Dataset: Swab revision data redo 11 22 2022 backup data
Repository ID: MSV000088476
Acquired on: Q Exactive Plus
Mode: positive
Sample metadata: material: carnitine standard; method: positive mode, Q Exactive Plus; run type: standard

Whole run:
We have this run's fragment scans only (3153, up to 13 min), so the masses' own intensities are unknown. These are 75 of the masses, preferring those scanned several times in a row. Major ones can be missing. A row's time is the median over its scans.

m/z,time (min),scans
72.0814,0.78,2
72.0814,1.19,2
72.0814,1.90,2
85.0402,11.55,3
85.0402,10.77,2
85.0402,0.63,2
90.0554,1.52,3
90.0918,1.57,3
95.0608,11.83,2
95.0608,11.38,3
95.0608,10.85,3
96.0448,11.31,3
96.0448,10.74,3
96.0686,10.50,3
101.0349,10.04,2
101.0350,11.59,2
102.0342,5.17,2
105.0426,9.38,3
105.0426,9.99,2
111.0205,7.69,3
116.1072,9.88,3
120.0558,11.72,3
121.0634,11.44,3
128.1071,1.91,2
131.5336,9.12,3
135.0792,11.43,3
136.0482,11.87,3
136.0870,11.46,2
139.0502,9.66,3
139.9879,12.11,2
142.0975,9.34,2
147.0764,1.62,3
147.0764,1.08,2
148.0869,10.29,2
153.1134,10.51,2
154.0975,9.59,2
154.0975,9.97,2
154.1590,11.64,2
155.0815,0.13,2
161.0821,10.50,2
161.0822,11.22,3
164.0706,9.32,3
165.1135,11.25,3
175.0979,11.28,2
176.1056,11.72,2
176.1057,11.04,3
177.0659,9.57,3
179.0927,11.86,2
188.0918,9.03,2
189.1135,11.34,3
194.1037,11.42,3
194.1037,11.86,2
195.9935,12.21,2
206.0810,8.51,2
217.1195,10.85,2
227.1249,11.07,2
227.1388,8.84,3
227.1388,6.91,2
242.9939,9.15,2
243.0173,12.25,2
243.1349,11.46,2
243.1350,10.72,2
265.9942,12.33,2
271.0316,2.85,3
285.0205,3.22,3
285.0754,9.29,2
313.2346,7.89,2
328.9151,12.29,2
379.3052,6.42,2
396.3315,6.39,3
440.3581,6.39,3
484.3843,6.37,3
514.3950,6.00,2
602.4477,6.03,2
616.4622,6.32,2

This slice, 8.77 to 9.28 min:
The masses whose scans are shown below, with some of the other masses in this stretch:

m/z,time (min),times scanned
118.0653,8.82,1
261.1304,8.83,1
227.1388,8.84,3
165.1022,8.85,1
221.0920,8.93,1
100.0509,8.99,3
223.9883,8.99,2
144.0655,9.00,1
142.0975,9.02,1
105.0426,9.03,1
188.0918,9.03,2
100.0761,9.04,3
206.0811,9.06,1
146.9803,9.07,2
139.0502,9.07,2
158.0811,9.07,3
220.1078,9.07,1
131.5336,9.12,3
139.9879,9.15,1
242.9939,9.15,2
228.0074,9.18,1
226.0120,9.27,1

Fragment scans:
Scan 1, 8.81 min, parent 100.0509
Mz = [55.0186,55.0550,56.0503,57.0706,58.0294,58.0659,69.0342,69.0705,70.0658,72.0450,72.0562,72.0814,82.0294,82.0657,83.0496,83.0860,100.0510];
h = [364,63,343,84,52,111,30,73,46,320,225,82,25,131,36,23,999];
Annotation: Best ion formula, uncertain: C3H6N3O+.

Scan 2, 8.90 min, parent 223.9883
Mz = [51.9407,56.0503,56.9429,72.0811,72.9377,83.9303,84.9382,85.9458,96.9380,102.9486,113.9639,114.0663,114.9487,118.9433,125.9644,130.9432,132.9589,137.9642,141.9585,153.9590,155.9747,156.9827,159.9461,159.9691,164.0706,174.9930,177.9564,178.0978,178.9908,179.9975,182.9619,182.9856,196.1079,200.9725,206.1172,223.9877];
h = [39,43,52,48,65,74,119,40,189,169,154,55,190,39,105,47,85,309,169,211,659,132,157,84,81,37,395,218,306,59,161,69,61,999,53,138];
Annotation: Reads as inorganic or metal-containing ion.

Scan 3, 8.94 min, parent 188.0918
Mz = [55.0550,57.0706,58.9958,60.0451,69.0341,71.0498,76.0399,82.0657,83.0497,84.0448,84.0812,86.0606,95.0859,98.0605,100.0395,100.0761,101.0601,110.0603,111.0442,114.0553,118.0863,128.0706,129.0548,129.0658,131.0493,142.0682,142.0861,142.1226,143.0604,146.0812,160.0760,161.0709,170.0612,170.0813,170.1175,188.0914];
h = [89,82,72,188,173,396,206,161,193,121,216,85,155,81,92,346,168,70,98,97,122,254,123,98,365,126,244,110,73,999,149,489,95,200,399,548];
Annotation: Ion C8H14NO4+, likely [M+H]+ of C8H13NO4; structure open.
Peaks:
  m/z 55.0550 C4H7+
  m/z 57.0706 C4H9+
  m/z 60.0451 C2H6NO+
  m/z 69.0341 C4H5O+
  m/z 71.0498 C4H7O+
  m/z 76.0399 C2H6NO2+
  m/z 82.0657 C5H8N+
  m/z 83.0497 C5H7O+
  m/z 84.0448 C4H6NO+
  m/z 84.0812 C5H10N+
  m/z 86.0606 C4H8NO+
  m/z 95.0859 C7H11+ (CH3NO4 lost)
  m/z 98.0605 C5H8NO+ (C3H6O3 lost)
  m/z 100.0395 C4H6NO2+ (C4H8O2 lost)
  m/z 100.0761 C5H10NO+ (C3H4O3 lost)
  m/z 101.0601 C5H9O2+ (C3H5NO2 lost)
  m/z 110.0603 C6H8NO+ (C2H6O3 lost)
  m/z 111.0442 C6H7O2+ (C2H7NO2 lost)
  m/z 114.0553 C5H8NO2+ (C3H6O2 lost)
  m/z 118.0863 C5H12NO2+ (C3H2O2 lost)
  m/z 128.0706 C6H10NO2+ (C2H4O2 lost)
  m/z 129.0548 C6H9O3+ (C2H5NO lost)
  m/z 142.0861 C7H12NO2+ (CH2O2 lost)
  m/z 146.0812 C6H12NO3+ (C2H2O lost)
  m/z 170.0813 C8H12NO3+ (H2O lost)
  m/z 188.0914 precursor

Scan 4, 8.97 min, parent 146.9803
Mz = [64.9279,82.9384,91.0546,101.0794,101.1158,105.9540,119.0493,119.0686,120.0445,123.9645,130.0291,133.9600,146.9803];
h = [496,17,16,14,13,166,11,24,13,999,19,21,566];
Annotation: Reads as inorganic or metal-containing ion.

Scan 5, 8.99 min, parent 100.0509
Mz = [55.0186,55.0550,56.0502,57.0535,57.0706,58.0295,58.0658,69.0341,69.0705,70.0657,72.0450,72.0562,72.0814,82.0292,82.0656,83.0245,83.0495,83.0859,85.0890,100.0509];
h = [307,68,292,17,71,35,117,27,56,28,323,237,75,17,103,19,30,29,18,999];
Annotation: Best ion formula, uncertain: C3H6N3O+.

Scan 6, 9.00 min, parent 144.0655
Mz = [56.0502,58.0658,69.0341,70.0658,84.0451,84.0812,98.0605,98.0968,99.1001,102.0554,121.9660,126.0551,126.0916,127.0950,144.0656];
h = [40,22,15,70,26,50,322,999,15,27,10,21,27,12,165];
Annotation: Ion C6H10NO3+, likely [M+H]+ of C6H9NO3; structure open.

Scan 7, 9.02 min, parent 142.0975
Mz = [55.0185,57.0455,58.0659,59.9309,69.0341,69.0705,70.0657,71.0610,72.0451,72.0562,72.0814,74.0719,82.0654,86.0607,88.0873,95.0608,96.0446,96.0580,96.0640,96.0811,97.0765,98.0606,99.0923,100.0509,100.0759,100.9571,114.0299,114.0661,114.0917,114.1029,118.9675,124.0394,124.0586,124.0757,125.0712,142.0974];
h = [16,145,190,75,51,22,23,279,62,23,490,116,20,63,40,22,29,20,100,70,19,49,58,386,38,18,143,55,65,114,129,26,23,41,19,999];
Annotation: Ion C6H12N3O+, likely [M+H]+ of C6H11N3O; structure open.
Peaks:
  m/z 57.0455 C2H5N2+ (C4H7NO lost)
  m/z 58.0659 C3H8N+ (C3H4N2O lost)
  m/z 69.0341 C4H5O+ (C2H7N3 lost)
  m/z 69.0705 C5H9+ (CH3N3O lost)
  m/z 70.0657 C4H8N+ (C2H4N2O lost)
  m/z 71.0610 C3H7N2+ (C3H5NO lost)
  m/z 72.0451 C3H6NO+ (C3H6N2 lost)
  m/z 72.0814 C4H10N+ (C2H2N2O lost)
  m/z 86.0607 C4H8NO+ (C2H4N2 lost)
  m/z 88.0873 C3H10N3+ (C3H2O lost)
  m/z 95.0608 C5H7N2+ (CH5NO lost)
  m/z 96.0446 C5H6NO+ (CH6N2 lost)
  m/z 98.0606 C5H8NO+ (CH4N2 lost)
  m/z 99.0923 C5H11N2+ (HNCO lost)
  m/z 100.0509 C3H6N3O+ (C3H6 lost)
  m/z 100.0759 C5H10NO+ (CH2N2 lost)
  m/z 114.0661 C4H8N3O+ (C2H4 lost)
  m/z 114.1029 C5H12N3+ (CO lost)
  m/z 142.0974 precursor

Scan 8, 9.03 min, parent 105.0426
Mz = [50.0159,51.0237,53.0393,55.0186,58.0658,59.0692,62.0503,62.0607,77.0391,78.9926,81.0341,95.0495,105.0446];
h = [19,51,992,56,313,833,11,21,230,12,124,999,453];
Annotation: Small ions: 53.0393 C4H5+, 51.0237 C4H3+. No formula scored well. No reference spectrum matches.

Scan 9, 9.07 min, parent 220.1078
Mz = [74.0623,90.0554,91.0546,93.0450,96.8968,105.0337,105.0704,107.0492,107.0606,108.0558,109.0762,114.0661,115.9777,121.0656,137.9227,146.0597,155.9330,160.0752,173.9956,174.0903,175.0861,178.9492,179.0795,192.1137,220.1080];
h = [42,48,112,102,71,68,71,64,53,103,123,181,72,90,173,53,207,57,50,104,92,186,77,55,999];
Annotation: Neutral losses: CO to 192.1137, CH3NO to 175.0861. Small ions: 121.0656 C8H9O+, 114.0661 C4H8N3O+, 109.0762 C6H9N2+, 108.0558 C5H6N3+, 107.0606 C6H7N2+, 105.0704 C8H9+, 93.0450 C5H5N2+, 91.0546 C7H7+, 90.0554 C3H8NO2+. Possible markers: 91.0546 (benzyl or tropylium). No formula scored well. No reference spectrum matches.

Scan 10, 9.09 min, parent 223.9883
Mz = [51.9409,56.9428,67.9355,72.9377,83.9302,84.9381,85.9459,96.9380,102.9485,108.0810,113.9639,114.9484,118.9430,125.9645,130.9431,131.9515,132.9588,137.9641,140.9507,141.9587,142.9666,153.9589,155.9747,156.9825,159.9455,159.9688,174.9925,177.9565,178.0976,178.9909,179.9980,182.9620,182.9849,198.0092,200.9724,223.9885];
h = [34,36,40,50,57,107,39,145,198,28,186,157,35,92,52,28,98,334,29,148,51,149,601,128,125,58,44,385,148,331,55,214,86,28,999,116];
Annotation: Reads as inorganic or metal-containing ion.

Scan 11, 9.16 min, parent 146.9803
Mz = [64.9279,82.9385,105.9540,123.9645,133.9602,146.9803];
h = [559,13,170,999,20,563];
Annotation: Reads as inorganic or metal-containing ion.

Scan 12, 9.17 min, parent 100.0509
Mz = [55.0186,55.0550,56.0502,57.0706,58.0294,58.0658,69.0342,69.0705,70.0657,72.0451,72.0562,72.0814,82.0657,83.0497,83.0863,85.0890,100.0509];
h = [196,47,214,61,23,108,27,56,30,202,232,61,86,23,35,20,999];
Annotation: Best ion formula, uncertain: C3H6N3O+.

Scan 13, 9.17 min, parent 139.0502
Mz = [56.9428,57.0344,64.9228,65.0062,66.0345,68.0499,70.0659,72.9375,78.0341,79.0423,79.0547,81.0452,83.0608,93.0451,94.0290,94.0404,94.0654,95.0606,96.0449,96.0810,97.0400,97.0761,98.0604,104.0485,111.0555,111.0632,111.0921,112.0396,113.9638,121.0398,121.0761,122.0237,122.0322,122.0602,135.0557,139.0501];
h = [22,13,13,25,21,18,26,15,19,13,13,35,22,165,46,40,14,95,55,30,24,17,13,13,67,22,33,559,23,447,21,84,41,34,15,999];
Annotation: Ion C6H7N2O2+, likely [M+H]+ of C6H6N2O2; structure open.
Peaks:
  m/z 81.0452 C4H5N2+ (C2H2O2 lost)
  m/z 83.0608 C4H7N2+ (C2O2 lost)
  m/z 93.0451 C5H5N2+ (CH2O2 lost)
  m/z 94.0290 C5H4NO+ (CH3NO lost)
  m/z 95.0606 C5H7N2+ (CO2 lost)
  m/z 96.0449 C5H6NO+ (HNCO lost)
  m/z 97.0400 C4H5N2O+ (C2H2O lost)
  m/z 111.0555 C5H7N2O+ (CO lost)
  m/z 112.0396 C5H6NO2+ (HCN lost)
  m/z 121.0398 C6H5N2O+ (H2O lost)
  m/z 122.0237 C6H4NO2+ (NH3 lost)
  m/z 139.0501 precursor
Structure candidates for C6H6N2O2 [M+H]+, most likely first:
  2-aminonicotinic acid, Nc1ncccc1C(=O)O: 0.15
  6-aminonicotinic acid, Nc1ccc(C(=O)O)cn1: 0.04
  something else: 0.81

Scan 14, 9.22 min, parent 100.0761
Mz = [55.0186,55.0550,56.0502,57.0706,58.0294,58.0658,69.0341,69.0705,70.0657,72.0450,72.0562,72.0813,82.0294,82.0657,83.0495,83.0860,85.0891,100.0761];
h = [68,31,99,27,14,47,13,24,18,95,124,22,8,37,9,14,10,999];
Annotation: The ion is C5H10NO+.
Peaks:
  m/z 55.0186 C3H3O+ (C2H7N lost)
  m/z 55.0550 C4H7+ (CH3NO lost)
  m/z 56.0502 C3H6N+ (C2H4O lost)
  m/z 57.0706 C4H9+ (HNCO lost)
  m/z 58.0294 C2H4NO+ (C3H6 lost)
  m/z 58.0658 C3H8N+ (C2H2O lost)
  m/z 69.0341 C4H5O+ (CH5N lost)
  m/z 70.0657 C4H8N+ (CH2O lost)
  m/z 72.0450 C3H6NO+ (C2H4 lost)
  m/z 72.0813 C4H10N+ (CO lost)
  m/z 82.0657 C5H8N+ (H2O lost)
  m/z 83.0495 C5H7O+ (NH3 lost)
  m/z 100.0761 precursor

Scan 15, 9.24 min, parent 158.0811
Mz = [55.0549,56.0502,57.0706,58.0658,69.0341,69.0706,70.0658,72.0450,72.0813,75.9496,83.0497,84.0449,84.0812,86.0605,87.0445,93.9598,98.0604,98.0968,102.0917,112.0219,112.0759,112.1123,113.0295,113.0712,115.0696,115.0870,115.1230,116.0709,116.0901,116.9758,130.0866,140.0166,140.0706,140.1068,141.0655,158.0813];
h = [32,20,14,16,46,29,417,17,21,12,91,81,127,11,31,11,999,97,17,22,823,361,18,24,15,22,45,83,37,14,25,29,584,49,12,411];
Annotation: The ion is C7H12NO3+.
Peaks:
  m/z 69.0341 C4H5O+ (C3H7NO2 lost)
  m/z 70.0658 C4H8N+ (C3H4O3 lost)
  m/z 83.0497 C5H7O+ (C2H5NO2 lost)
  m/z 84.0449 C4H6NO+ (C3H6O2 lost)
  m/z 84.0812 C5H10N+ (C2H2O3 lost)
  m/z 98.0604 C5H8NO+ (C2H4O2 lost)
  m/z 112.0759 C6H10NO+ (CH2O2 lost)
  m/z 116.0709 C5H10NO2+ (C2H2O lost)
  m/z 140.0706 C7H10NO2+ (H2O lost)
  m/z 158.0813 precursor

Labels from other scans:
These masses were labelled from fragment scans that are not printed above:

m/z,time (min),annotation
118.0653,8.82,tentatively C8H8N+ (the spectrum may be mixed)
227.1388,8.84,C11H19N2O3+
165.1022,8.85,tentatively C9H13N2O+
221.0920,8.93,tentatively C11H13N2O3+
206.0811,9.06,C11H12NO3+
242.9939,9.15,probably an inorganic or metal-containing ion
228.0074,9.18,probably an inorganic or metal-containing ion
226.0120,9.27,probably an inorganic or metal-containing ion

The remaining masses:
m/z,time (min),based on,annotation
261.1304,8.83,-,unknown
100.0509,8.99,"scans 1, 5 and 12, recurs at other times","tentatively C3H6N3O+ (perhaps background, or a peak's tail)"
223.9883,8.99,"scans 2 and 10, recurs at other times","probably an inorganic or metal-containing ion (perhaps background, or a peak's tail)"
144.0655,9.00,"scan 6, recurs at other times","probably C6H9NO3 [M+H]+ (perhaps background, or a peak's tail)"
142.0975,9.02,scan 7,probably C6H11N3O [M+H]+
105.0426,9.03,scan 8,unknown
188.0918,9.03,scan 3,probably C8H13NO4 [M+H]+
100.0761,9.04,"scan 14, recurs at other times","C5H10NO+ (perhaps background, or a peak's tail)"
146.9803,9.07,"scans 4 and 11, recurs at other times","probably an inorganic or metal-containing ion (perhaps background, or a peak's tail)"
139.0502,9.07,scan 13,probably C6H6N2O2 [M+H]+
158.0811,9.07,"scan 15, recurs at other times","C7H12NO3+ (perhaps background, or a peak's tail)"
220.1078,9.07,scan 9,unknown
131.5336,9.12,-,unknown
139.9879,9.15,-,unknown